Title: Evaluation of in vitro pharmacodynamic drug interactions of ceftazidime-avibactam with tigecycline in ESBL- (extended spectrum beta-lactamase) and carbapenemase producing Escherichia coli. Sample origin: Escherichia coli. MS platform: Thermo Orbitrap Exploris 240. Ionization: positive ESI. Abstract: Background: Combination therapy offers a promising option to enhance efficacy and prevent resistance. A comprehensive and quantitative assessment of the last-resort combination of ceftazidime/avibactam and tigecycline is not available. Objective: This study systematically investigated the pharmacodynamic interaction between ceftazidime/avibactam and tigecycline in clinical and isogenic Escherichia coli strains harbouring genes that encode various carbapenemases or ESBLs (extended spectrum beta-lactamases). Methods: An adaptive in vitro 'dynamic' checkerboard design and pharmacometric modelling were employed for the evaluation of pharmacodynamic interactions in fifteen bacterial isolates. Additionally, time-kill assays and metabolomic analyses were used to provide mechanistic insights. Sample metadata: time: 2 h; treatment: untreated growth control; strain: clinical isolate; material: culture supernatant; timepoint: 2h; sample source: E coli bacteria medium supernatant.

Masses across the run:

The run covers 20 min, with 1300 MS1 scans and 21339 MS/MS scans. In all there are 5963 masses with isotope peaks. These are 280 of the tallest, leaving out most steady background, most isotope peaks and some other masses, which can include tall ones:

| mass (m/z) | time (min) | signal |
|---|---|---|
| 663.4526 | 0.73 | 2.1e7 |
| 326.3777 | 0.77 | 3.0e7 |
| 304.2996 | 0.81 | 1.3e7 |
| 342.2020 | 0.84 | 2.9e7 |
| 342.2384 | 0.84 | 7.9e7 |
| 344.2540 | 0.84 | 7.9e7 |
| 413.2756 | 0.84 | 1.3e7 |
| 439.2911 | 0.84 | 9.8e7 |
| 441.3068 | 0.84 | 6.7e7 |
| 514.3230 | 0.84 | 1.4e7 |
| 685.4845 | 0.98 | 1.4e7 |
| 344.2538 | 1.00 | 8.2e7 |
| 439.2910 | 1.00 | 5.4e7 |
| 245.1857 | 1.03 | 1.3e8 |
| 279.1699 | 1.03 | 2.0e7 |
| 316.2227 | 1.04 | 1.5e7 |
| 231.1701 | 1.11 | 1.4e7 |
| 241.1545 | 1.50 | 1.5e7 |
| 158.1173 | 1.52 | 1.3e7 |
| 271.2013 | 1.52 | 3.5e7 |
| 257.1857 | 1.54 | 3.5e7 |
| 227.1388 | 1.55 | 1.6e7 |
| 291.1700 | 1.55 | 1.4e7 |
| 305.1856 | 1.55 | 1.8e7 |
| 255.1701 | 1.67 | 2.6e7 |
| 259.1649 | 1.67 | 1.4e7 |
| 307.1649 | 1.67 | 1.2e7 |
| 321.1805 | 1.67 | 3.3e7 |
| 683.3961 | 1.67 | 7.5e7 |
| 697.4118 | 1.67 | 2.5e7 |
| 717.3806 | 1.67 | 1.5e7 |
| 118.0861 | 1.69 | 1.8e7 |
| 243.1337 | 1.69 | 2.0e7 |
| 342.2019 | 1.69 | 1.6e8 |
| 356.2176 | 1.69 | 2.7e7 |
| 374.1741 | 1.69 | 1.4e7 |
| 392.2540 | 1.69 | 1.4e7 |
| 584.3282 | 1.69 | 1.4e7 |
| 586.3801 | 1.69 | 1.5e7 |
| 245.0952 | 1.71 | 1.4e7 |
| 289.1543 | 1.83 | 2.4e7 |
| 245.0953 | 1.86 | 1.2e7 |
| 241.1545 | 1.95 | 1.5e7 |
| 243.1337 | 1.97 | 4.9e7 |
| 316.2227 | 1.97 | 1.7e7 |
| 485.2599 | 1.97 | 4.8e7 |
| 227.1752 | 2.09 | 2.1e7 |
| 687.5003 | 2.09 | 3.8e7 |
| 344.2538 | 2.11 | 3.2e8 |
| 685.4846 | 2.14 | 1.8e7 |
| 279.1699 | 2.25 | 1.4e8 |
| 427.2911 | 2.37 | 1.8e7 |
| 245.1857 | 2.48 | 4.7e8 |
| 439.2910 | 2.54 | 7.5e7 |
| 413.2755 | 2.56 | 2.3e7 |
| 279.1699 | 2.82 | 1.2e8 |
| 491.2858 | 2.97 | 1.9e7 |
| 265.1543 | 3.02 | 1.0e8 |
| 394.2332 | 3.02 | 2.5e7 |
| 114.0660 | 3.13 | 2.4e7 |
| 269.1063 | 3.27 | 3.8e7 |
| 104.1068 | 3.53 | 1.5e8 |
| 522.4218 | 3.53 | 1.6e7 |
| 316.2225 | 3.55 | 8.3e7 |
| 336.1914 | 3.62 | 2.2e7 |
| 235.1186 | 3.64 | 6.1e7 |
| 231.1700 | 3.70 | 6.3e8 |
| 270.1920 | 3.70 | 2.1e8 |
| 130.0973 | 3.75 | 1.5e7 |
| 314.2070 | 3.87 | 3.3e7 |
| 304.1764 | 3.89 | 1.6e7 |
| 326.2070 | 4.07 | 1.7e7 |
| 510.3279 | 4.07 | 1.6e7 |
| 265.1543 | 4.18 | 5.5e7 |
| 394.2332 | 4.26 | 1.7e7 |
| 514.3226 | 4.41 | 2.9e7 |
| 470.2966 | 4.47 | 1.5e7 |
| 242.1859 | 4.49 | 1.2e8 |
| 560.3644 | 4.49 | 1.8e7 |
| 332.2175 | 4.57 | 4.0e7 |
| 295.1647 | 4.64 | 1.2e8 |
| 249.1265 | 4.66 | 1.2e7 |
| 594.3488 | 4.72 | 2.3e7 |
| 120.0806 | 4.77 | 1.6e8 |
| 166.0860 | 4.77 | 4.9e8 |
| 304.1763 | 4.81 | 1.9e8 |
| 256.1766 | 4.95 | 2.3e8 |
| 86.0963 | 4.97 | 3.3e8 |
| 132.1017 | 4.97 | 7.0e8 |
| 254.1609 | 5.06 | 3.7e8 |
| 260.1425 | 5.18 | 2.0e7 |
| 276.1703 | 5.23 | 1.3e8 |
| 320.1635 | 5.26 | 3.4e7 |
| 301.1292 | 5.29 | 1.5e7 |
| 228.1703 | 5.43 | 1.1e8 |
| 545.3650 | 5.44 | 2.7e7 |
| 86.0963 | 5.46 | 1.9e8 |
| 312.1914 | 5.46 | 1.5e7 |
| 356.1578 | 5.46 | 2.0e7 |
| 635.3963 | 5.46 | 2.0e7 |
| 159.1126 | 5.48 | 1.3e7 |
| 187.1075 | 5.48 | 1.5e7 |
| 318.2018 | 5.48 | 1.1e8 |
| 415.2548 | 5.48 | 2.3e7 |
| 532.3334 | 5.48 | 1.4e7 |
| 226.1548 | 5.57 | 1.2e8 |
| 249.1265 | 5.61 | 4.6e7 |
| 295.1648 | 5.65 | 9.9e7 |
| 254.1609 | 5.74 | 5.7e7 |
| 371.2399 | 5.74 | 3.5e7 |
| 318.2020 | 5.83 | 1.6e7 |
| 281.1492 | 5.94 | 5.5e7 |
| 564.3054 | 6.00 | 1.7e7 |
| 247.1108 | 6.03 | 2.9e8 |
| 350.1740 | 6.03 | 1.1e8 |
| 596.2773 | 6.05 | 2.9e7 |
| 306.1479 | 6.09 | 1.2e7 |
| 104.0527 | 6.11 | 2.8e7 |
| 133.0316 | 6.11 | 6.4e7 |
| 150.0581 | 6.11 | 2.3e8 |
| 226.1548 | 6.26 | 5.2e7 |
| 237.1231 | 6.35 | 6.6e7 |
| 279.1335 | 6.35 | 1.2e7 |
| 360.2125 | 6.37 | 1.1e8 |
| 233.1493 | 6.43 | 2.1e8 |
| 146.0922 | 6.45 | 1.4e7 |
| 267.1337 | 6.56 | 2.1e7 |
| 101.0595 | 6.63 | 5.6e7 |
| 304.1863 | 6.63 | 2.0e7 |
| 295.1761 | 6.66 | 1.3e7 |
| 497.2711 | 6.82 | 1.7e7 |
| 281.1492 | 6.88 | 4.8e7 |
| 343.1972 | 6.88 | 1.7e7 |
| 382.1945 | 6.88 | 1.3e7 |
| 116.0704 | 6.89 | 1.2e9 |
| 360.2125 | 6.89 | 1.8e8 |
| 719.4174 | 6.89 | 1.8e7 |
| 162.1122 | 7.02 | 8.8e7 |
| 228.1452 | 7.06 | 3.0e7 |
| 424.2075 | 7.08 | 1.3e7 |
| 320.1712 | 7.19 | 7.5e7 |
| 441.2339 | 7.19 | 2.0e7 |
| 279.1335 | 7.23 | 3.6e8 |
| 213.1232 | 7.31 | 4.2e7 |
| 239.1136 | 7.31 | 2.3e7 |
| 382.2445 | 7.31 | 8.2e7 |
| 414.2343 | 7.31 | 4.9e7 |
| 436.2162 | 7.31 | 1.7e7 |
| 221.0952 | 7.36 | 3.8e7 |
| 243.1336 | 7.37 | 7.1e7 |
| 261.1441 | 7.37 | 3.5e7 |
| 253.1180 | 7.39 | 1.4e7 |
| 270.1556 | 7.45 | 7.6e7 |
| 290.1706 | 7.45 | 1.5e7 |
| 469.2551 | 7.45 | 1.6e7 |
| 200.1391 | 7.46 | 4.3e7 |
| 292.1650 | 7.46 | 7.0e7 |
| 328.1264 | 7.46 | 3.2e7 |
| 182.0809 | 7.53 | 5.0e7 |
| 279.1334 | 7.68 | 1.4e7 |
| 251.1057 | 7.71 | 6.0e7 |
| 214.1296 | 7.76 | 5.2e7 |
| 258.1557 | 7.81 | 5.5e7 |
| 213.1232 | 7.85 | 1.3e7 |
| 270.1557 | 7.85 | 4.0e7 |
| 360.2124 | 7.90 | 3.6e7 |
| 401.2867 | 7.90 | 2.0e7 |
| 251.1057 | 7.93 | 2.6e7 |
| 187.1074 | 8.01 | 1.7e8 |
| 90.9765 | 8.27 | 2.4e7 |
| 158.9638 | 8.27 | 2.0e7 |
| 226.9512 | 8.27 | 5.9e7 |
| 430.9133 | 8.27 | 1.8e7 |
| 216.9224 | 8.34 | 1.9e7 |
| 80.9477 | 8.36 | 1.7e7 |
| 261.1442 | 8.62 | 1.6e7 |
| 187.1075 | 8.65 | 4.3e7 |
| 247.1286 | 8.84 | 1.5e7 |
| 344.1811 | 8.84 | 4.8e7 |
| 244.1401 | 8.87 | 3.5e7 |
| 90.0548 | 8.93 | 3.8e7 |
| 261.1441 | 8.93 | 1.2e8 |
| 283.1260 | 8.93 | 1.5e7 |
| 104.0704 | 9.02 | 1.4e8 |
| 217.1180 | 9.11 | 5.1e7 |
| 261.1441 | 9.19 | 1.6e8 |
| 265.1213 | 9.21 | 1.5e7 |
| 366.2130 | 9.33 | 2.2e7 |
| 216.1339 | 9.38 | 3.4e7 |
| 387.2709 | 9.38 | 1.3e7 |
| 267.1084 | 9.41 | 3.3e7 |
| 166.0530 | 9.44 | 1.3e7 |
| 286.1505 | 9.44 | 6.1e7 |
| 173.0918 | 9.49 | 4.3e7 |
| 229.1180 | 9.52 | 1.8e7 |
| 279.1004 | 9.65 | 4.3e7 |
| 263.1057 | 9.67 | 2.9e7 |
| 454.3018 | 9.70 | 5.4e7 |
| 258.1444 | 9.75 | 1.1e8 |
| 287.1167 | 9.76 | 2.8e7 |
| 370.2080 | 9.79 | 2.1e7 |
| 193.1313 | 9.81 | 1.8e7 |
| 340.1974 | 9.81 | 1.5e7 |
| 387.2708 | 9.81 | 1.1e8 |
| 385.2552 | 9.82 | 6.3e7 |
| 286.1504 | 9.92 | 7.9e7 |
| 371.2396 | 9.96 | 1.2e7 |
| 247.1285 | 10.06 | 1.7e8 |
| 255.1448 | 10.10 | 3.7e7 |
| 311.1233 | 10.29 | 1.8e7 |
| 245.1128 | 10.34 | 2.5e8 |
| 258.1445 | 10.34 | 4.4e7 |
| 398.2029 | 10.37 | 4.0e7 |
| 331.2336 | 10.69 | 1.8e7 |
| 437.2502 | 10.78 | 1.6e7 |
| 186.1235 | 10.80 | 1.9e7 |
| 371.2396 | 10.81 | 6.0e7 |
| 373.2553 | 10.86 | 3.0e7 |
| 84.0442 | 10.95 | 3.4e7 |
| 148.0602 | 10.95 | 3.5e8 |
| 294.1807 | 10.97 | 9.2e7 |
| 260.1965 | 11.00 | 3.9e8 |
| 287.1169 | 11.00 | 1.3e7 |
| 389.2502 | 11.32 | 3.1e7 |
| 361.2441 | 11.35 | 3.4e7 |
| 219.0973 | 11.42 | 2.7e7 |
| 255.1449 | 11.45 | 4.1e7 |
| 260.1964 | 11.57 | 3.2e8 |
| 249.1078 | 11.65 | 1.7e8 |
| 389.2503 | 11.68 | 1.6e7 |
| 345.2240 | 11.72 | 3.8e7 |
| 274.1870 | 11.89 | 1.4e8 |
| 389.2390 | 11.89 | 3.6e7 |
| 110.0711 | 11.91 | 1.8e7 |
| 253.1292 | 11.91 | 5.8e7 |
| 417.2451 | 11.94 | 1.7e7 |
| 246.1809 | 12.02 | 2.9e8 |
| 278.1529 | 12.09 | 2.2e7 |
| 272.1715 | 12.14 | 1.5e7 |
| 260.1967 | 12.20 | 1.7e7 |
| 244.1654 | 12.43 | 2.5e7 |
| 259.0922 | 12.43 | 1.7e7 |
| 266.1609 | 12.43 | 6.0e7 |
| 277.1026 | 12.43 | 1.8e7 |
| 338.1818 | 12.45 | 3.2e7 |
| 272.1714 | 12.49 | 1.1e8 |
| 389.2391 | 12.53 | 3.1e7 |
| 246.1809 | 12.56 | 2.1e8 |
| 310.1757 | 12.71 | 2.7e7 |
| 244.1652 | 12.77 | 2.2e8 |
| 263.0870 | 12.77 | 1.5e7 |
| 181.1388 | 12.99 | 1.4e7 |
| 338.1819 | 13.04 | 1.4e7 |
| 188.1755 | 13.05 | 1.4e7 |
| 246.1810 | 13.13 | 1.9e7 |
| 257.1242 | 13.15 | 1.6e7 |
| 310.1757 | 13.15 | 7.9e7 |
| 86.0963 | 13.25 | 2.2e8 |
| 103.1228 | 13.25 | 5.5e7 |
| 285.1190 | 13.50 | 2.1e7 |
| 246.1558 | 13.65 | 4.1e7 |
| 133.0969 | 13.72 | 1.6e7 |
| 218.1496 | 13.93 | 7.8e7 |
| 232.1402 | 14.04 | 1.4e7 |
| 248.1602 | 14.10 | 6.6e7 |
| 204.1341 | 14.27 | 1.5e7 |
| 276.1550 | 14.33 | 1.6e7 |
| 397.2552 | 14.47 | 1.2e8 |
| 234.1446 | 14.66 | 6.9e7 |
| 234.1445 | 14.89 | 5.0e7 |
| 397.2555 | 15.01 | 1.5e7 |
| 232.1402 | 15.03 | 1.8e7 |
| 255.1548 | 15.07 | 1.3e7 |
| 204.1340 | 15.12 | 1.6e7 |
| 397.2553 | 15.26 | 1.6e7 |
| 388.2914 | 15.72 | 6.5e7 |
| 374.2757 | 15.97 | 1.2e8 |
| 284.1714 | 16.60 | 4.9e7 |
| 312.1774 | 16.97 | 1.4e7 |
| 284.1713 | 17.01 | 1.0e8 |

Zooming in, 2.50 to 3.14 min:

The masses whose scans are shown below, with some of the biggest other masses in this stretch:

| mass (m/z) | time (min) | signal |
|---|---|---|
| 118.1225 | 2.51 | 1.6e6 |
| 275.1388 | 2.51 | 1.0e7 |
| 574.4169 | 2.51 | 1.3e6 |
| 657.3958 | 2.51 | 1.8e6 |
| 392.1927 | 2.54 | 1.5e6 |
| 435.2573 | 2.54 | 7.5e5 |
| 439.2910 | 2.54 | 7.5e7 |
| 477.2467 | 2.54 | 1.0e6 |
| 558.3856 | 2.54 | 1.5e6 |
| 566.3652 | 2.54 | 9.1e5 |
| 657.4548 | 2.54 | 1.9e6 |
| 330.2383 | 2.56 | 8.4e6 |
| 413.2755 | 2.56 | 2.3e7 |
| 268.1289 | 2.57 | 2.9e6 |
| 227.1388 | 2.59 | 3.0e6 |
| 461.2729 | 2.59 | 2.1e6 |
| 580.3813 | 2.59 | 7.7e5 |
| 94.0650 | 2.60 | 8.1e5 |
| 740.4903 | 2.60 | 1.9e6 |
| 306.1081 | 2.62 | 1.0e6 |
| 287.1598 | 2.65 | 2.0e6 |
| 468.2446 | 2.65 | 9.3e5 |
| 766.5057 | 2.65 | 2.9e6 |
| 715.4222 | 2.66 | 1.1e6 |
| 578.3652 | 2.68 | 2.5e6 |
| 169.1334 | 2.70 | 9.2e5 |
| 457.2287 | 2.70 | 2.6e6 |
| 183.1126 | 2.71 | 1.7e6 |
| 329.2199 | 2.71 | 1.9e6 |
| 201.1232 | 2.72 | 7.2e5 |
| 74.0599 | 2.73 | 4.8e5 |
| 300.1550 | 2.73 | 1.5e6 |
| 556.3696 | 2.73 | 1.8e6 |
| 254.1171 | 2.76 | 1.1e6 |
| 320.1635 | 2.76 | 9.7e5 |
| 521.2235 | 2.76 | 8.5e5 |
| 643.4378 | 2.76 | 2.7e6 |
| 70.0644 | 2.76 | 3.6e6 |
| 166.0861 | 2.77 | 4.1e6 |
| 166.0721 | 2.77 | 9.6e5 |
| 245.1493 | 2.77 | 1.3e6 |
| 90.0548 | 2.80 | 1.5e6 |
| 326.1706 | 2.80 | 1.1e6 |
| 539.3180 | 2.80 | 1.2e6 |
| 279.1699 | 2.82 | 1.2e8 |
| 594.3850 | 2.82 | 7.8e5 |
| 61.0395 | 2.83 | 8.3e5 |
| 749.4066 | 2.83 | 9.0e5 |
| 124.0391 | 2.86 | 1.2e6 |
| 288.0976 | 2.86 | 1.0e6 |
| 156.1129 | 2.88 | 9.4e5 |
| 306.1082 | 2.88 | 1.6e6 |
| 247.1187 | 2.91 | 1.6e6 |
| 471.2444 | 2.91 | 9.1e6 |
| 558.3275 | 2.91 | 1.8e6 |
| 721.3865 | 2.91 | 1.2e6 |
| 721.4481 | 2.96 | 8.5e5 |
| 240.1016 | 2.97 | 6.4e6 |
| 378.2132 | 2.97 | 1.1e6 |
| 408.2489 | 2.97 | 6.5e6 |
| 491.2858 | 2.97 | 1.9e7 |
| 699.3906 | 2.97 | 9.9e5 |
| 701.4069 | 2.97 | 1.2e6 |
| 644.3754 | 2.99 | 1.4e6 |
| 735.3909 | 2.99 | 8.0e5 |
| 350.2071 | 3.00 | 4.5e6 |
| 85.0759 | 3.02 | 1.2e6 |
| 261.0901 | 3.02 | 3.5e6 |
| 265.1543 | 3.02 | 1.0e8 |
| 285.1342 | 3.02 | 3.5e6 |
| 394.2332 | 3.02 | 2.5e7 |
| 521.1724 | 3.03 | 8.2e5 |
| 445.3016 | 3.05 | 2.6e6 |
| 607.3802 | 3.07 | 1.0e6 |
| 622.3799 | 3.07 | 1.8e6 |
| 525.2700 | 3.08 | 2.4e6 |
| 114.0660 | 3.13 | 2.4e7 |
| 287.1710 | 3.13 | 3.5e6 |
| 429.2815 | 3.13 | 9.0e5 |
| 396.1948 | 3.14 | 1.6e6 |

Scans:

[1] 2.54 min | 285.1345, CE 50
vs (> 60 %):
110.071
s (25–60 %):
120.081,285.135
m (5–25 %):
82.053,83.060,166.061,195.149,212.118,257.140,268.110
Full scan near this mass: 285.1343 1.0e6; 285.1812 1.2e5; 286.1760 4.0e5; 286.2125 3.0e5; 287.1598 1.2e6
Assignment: [M+H]+ of C15H16N4O2; probably CYCLO(-HIS-PHE), O=C1NC(Cc2cnc[nH]2)C(=O)NC1Cc1ccccc1 or a near isomer. Confidence 0.71. Likely class: Carboxylic acids and derivatives.

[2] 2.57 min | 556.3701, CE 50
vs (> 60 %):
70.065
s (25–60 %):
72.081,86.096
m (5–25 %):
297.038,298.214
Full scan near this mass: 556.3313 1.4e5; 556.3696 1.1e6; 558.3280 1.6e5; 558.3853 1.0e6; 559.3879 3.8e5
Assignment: Tentative composition C27H50N5O7+. Confidence 0.51.

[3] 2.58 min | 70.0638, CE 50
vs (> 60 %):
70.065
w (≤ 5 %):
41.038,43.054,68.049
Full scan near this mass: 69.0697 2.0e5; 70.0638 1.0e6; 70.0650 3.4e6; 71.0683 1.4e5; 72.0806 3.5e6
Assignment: Tentative composition C4H8N+. Confidence 0.88.

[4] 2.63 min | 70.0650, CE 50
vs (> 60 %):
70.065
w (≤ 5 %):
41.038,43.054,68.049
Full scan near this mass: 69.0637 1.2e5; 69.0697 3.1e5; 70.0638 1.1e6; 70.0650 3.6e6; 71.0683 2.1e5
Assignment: The ion is C4H8N+. Confidence 0.99.

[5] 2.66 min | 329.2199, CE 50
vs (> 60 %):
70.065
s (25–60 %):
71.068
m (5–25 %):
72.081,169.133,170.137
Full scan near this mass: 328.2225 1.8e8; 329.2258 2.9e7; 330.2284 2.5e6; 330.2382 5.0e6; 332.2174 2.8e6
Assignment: Fragments with one fitting formula: 169.133 C9H17N2O+, 72.081 C4H10N+, 70.065 C4H8N+. Often a marker: 70.065 (proline immonium); isomers are possible. The spectrum may be mixed.

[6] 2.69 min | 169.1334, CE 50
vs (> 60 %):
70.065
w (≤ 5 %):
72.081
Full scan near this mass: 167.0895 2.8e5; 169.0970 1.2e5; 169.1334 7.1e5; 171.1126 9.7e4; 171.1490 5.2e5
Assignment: The ion is C9H17N2O+. Possibly formed in the source. Confidence 1.00.

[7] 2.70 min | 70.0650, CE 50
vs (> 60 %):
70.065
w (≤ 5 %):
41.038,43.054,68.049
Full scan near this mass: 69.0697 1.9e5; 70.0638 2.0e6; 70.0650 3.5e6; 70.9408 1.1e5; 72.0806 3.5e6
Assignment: The ion is C4H8N+. Confidence 0.99.

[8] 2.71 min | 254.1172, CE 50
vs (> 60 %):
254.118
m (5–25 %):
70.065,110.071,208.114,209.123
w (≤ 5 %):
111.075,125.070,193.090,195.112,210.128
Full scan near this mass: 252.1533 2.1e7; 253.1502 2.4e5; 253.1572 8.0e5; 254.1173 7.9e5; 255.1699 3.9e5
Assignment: Tentative composition C16H16NO2+. This spectrum alone may not be enough to confirm it.

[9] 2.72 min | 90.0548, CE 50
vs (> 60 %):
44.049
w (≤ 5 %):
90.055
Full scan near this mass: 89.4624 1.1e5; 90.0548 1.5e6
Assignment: Likely formula C3H7NO2 ([M+H]+, ion C3H8NO2+). This scan alone may not settle the call. Confidence 0.78.
Structure candidates for C3H7NO2 [M+H]+, most likely first:
Alanine, CC(N)C(=O)O (0.31)
Sarcosine, CNCC(=O)O (0.03)
beta-Alanine, NCCC(=O)O (0.03)
other (0.63)

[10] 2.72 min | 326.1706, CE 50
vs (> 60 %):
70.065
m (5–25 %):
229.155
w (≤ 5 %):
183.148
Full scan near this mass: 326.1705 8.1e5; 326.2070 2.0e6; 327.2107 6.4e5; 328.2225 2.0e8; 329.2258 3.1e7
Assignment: Likely formula C15H23N3O5 ([M+H]+, ion C15H24N3O5+). Confidence 0.77. The spectrum may be mixed.
Structure candidates for C15H23N3O5 [M+H]+, most likely first:
CC(C)C(NC(=O)C1CCCN1C(=O)C1CCC(=O)N1)C(=O)O (in silico) (0.10)
other (0.90)

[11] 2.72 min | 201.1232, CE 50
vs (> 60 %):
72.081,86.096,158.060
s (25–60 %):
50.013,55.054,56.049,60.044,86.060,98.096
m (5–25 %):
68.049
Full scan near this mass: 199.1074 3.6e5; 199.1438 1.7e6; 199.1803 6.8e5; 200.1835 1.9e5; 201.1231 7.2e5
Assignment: The ion is C9H17N2O3+. Confidence 0.90.

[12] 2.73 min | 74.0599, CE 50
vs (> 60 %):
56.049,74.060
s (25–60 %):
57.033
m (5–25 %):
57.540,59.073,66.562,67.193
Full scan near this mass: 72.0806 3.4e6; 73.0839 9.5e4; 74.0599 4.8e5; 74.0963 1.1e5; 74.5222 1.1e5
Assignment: Likely formula C3H7NO ([M+H]+, ion C3H8NO+). Confidence 0.72.
Structure candidates for C3H7NO [M+H]+, most likely first:
2-aminoprop-2-en-1-ol, C=C(N)CO (0.28)
Propanamide, CCC(N)=O (0.12)
Aminoacetone, CC(=O)CN (0.09)
N-Methylacetamide, CNC(C)=O (0.09)
other (0.42)

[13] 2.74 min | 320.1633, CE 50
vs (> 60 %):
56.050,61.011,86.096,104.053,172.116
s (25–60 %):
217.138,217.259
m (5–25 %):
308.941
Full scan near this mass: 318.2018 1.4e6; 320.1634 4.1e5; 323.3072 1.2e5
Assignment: Likely formula C13H25N3O4S ([M+H]+, ion C13H26N3O4S+). Confidence 0.98. Likely class: Carboxylic acids and derivatives.
Structure candidates for C13H25N3O4S [M+H]+, most likely first:
Met-Ile-Gly, CCC(C)C(NC(=O)C(N)CCSC)C(=O)NCC(=O)O (0.35)
Met-Leu-Gly, CSCCC(N)C(=O)NC(CC(C)C)C(=O)NCC(=O)O (0.08)
other (0.57)

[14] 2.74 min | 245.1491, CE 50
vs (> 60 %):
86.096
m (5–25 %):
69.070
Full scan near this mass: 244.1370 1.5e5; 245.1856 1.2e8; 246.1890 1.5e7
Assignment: Likely formula C11H20N2O4 ([M+H]+, ion C11H21N2O4+). Confidence 0.97. Likely class: Carboxylic acids and derivatives.

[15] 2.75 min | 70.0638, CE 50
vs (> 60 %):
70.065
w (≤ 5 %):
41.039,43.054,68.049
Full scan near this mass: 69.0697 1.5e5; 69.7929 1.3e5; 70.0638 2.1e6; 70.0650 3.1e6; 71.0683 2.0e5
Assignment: Tentative composition C4H8N+. Confidence 0.88.

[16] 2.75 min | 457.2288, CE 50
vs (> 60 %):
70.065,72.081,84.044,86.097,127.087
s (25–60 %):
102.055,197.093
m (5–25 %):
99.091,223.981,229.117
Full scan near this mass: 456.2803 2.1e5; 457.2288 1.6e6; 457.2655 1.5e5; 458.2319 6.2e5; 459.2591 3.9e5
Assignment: Fragments with one fitting formula: 127.087 C6H11N2O+, 86.097 C5H12N+, 84.044 C4H6NO+, 72.081 C4H10N+, 70.065 C4H8N+. Often a marker: 86.097 (leucine or isoleucine immonium), 84.044 (glutamate or glutamine fragment), 70.065 (proline immonium); isomers are possible.

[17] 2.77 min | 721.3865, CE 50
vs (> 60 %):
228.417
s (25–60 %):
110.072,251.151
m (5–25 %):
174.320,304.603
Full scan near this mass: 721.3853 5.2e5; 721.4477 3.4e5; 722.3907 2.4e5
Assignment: Tentative composition C36H54N6NaO8+. This ion alone may not settle the call. Some main peaks are unassigned, so the spectrum may be mixed.

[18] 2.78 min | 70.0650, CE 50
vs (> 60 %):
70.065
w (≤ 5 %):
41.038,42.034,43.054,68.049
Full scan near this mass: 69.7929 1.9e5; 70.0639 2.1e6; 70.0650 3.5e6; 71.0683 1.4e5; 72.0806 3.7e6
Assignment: The ion is C4H8N+. Possibly formed in the source. Confidence 0.99.

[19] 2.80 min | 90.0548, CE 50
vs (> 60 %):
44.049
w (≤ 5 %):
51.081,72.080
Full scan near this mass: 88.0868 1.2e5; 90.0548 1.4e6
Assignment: Likely formula C3H7NO2 ([M+H]+, ion C3H8NO2+). This scan alone may not settle the call. Confidence 0.78.
Structure candidates for C3H7NO2 [M+H]+, most likely first:
Alanine, CC(N)C(=O)O (0.31)
other (0.69)

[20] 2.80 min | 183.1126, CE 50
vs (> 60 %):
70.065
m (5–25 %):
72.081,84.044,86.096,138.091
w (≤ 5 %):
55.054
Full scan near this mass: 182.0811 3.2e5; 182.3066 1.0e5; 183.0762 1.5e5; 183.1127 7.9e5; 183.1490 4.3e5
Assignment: The ion is C9H15N2O2+. Confidence 0.97.

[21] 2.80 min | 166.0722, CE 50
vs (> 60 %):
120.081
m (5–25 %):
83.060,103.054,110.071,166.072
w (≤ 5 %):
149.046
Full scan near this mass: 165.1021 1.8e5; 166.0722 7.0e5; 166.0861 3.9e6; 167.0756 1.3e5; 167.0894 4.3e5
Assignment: Fragments with one fitting formula: 120.081 C8H10N+, 110.071 C5H8N3+, 83.060 C4H7N2+. Often a marker: 120.081 (phenylalanine immonium), 110.071 (histidine immonium); isomers are possible. The spectrum may be mixed.

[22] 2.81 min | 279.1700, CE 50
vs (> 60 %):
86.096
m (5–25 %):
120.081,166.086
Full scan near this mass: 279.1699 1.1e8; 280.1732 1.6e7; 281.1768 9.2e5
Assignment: [M+H]+ of C15H22N2O3; a weak lead is H-Leu-Phe-OH, CC(C)CC(N)C(=O)NC(Cc1ccccc1)C(=O)O or something close to it. Confidence 0.53. Likely class: Carboxylic acids and derivatives.

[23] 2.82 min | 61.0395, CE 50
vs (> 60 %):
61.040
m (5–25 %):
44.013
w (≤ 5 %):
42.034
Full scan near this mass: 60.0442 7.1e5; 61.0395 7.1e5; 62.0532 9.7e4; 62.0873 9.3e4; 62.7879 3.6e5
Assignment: [M+H]+ of CH4N2O, probably Urea, NC(N)=O. Confidence 0.79. Likely class: Organic carbonic acids and derivatives.
Structure candidates for CH4N2O [M+H]+, most likely first:
Urea, NC(N)=O (0.79)
other (0.21)

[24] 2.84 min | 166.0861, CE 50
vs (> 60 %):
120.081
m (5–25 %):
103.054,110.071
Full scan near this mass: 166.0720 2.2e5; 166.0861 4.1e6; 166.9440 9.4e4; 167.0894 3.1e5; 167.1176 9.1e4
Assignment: The ion is C9H12NO2+. Possibly formed in the source. Confidence 1.00.

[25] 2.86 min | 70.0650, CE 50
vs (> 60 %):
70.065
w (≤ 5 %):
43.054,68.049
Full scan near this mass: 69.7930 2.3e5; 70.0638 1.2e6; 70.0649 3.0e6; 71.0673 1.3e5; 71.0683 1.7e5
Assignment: The ion is C4H8N+. Possibly formed in the source. Confidence 0.99.

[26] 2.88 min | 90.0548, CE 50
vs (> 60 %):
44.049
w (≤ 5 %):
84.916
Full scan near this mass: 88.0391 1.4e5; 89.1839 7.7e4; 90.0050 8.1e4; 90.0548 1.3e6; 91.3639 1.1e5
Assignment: Likely formula C3H7NO2 ([M+H]+, ion C3H8NO2+). This scan alone may not settle the call. Confidence 0.78.
Structure candidates for C3H7NO2 [M+H]+, most likely first:
Alanine, CC(N)C(=O)O (0.31)
beta-Alanine, NCCC(=O)O (0.03)
Sarcosine, CNCC(=O)O (0.03)
other (0.63)

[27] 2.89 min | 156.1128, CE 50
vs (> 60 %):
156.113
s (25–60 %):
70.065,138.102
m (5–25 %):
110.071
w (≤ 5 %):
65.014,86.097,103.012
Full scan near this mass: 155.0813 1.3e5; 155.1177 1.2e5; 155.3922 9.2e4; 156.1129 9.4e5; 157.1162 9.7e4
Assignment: Likely formula C7H13N3O ([M+H]+, ion C7H14N3O+). Confidence 0.97.

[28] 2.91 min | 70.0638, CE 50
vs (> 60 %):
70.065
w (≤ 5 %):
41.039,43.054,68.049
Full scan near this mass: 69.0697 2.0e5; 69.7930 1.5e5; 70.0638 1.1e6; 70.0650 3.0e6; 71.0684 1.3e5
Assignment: Tentative composition C4H8N+. Confidence 0.88.

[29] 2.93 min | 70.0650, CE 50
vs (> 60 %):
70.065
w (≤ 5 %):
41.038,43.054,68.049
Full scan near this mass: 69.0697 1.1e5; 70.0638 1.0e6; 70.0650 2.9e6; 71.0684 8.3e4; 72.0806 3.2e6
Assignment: The ion is C4H8N+. Possibly formed in the source. Confidence 0.99.

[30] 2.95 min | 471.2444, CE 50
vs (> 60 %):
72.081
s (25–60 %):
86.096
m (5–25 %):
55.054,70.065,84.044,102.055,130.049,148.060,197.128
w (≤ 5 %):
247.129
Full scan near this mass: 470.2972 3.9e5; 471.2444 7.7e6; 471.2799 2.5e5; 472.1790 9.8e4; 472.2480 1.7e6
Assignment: The ion is C21H35N4O8+. Confidence 0.90.

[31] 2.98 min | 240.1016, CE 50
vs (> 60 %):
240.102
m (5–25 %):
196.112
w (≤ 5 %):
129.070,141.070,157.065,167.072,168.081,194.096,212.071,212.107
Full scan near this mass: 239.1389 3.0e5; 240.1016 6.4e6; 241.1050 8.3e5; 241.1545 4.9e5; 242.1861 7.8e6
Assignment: The ion is C15H14NO2+. Confidence 0.99.

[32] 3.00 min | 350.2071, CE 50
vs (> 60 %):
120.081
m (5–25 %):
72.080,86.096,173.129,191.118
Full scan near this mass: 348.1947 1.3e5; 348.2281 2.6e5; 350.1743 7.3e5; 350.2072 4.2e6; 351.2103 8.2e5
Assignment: Likely formula C18H27N3O4 ([M+H]+, ion C18H28N3O4+). Confidence 0.99.
Structure candidates for C18H27N3O4 [M+H]+, most likely first:
Ala-Phe-Leu, CC(C)CC(NC(=O)C(Cc1ccccc1)NC(=O)C(C)N)C(=O)O (0.11)
Ala-Phe-Ile, CCC(C)C(NC(=O)C(Cc1ccccc1)NC(=O)C(C)N)C(=O)O (0.06)
other (0.83)

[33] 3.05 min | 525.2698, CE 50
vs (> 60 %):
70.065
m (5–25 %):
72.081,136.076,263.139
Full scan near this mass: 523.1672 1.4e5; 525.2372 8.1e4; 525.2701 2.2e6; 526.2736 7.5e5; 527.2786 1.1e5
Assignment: The ion is C28H37N4O6+. Confidence 0.97. Likely class: Carboxylic acids and derivatives.
Structure candidates, most likely first:
CC(C)C(NC(=O)C(N)Cc1ccc(O)cc1)C(=O)N1CCCC1C(=O)NC(Cc1ccccc1)C(=O)O as [M+H]+ (in silico) (0.08)
Prolylyphenylalanine, O=C(O)C(Cc1ccccc1)NC(=O)C1CCCN1 as [2M+H]+ (0.04)
other (0.88)

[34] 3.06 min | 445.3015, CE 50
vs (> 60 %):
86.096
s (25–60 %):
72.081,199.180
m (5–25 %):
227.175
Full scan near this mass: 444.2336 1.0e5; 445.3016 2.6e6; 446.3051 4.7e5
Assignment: Likely formula C21H40N4O6 ([M+H]+, ion C21H41N4O6+). Confidence 0.99.

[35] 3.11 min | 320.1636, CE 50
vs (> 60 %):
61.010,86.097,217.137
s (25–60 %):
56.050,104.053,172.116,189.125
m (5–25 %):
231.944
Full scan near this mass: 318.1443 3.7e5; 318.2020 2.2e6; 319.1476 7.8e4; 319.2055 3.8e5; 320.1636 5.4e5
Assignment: Likely formula C13H25N3O4S ([M+H]+, ion C13H26N3O4S+). Confidence 0.99.
Structure candidates for C13H25N3O4S [M+H]+, most likely first:
Met-Ile-Gly, CCC(C)C(NC(=O)C(N)CCSC)C(=O)NCC(=O)O (0.35)
Met-Leu-Gly, CSCCC(N)C(=O)NC(CC(C)C)C(=O)NCC(=O)O (0.08)
other (0.57)

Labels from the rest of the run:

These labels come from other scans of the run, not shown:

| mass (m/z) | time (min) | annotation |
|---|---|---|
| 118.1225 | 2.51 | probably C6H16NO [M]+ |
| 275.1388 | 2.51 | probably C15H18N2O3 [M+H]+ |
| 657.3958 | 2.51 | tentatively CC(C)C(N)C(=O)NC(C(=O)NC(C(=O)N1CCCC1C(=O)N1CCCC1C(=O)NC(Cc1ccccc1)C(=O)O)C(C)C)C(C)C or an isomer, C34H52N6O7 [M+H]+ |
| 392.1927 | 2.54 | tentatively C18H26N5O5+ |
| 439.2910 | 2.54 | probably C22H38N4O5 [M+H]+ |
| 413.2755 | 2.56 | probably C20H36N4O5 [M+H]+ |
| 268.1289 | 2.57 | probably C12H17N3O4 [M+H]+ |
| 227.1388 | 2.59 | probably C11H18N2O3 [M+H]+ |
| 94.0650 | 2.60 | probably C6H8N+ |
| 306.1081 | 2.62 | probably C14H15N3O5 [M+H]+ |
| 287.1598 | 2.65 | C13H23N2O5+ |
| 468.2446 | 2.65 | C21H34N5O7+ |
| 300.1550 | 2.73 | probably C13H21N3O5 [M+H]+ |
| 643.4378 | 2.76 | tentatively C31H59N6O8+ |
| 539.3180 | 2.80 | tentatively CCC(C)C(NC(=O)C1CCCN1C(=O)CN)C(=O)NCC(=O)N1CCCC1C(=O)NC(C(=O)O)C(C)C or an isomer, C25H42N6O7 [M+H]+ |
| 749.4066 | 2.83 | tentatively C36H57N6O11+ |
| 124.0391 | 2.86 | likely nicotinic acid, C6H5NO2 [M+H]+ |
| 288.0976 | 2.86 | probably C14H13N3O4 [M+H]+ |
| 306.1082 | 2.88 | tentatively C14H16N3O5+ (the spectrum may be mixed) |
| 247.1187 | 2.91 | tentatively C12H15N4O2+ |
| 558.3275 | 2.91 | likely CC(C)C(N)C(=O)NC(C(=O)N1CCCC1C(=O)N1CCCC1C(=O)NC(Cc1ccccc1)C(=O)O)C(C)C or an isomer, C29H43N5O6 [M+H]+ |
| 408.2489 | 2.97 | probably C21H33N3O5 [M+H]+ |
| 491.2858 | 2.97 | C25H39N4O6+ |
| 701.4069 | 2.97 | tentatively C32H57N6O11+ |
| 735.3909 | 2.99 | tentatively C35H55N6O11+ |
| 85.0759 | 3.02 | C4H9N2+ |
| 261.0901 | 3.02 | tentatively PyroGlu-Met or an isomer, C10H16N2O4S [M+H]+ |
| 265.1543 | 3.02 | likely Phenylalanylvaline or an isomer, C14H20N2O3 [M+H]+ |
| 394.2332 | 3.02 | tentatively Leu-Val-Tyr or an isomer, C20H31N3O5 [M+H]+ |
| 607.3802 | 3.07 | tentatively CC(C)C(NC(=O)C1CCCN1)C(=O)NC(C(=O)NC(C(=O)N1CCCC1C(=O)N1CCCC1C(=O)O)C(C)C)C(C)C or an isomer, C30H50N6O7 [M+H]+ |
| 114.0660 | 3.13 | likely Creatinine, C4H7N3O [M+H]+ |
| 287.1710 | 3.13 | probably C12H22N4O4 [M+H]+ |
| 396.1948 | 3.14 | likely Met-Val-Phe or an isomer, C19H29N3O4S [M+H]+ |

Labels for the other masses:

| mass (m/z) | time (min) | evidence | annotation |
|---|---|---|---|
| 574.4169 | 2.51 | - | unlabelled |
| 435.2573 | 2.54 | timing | probably [M+Na]+ of the molecule that gives 413.2755 (C20H36N4O5) |
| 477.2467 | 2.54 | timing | probably [M+K]+ of the molecule that gives 439.2910 (C22H38N4O5) |
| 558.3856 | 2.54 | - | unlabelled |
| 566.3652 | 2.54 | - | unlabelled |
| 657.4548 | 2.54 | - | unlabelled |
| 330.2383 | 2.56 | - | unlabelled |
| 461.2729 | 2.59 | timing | probably [M+Na]+ of the molecule that gives 439.2910 (C22H38N4O5) |
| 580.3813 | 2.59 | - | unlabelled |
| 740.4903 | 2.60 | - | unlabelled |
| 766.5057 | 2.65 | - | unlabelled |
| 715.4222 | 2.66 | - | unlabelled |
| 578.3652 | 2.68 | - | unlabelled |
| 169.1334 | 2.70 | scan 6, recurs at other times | C9H17N2O+ (perhaps background, or a peak's tail) |
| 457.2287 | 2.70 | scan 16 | unlabelled |
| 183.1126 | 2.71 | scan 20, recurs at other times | C9H15N2O2+ (perhaps background, or a peak's tail) |
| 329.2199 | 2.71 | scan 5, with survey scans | probably an isotope peak of 328.2226 |
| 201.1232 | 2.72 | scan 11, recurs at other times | C9H17N2O3+ (perhaps background, or a peak's tail) |
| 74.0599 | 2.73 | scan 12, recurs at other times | probably C3H7NO [M+H]+ (perhaps background, or a peak's tail) |
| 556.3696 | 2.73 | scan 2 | tentatively C27H50N5O7+ |
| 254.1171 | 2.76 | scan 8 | tentatively C16H16NO2+ |
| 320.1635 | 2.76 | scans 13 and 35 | probably C13H25N3O4S [M+H]+ |
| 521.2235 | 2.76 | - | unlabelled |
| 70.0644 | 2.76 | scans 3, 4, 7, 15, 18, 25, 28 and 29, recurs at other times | tentatively C4H8N+ (perhaps background, or a peak's tail) |
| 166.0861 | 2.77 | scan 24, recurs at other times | C9H12NO2+ (perhaps background, or a peak's tail) |
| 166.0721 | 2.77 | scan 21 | unlabelled |
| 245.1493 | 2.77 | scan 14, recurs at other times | probably C11H20N2O4 [M+H]+ (perhaps background, or a peak's tail) |
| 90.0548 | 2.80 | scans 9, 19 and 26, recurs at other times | probably C3H7NO2 [M+H]+ (perhaps background, or a peak's tail) |
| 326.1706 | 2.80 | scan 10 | probably C15H23N3O5 [M+H]+ (the spectrum may be mixed) |
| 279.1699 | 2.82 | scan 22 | tentatively H-Leu-Phe-OH or an isomer, C15H22N2O3 [M+H]+ |
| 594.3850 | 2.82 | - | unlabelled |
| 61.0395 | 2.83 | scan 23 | likely Urea, CH4N2O [M+H]+ |
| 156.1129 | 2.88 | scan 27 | probably C7H13N3O [M+H]+ |
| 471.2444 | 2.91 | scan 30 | C21H35N4O8+ |
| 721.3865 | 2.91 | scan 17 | tentatively C36H54N6NaO8+ (the spectrum may be mixed) |
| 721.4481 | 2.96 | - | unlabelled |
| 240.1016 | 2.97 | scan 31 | C15H14NO2+ |
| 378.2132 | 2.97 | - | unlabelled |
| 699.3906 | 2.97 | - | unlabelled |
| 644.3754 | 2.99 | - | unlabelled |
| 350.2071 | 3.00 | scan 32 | probably C18H27N3O4 [M+H]+ |
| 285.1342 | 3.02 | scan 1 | likely CYCLO(-HIS-PHE) or an isomer, C15H16N4O2 [M+H]+ |
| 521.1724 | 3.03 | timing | probably [2M+H]+ of the molecule that gives 261.0901 (tentatively PyroGlu-Met or an isomer) |
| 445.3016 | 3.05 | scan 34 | probably C21H40N4O6 [M+H]+ |
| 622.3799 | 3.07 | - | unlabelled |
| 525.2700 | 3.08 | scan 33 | C28H37N4O6+ |
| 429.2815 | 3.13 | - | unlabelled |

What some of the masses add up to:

- At 2.54 min, 3 masses probably come from one molecule, C22H38N4O5: 439.2910 [M+H]+, 461.2729 [M+Na]+ and 477.2467 [M+K]+.
- At 2.56 min, 2 masses probably come from one molecule, C20H36N4O5: 413.2755 [M+H]+ and 435.2573 [M+Na]+.
- At 3.02 min, 2 masses probably come from one molecule, tentatively PyroGlu-Met or an isomer (C10H16N2O4S): 261.0901 [M+H]+ and 521.1724 [2M+H]+.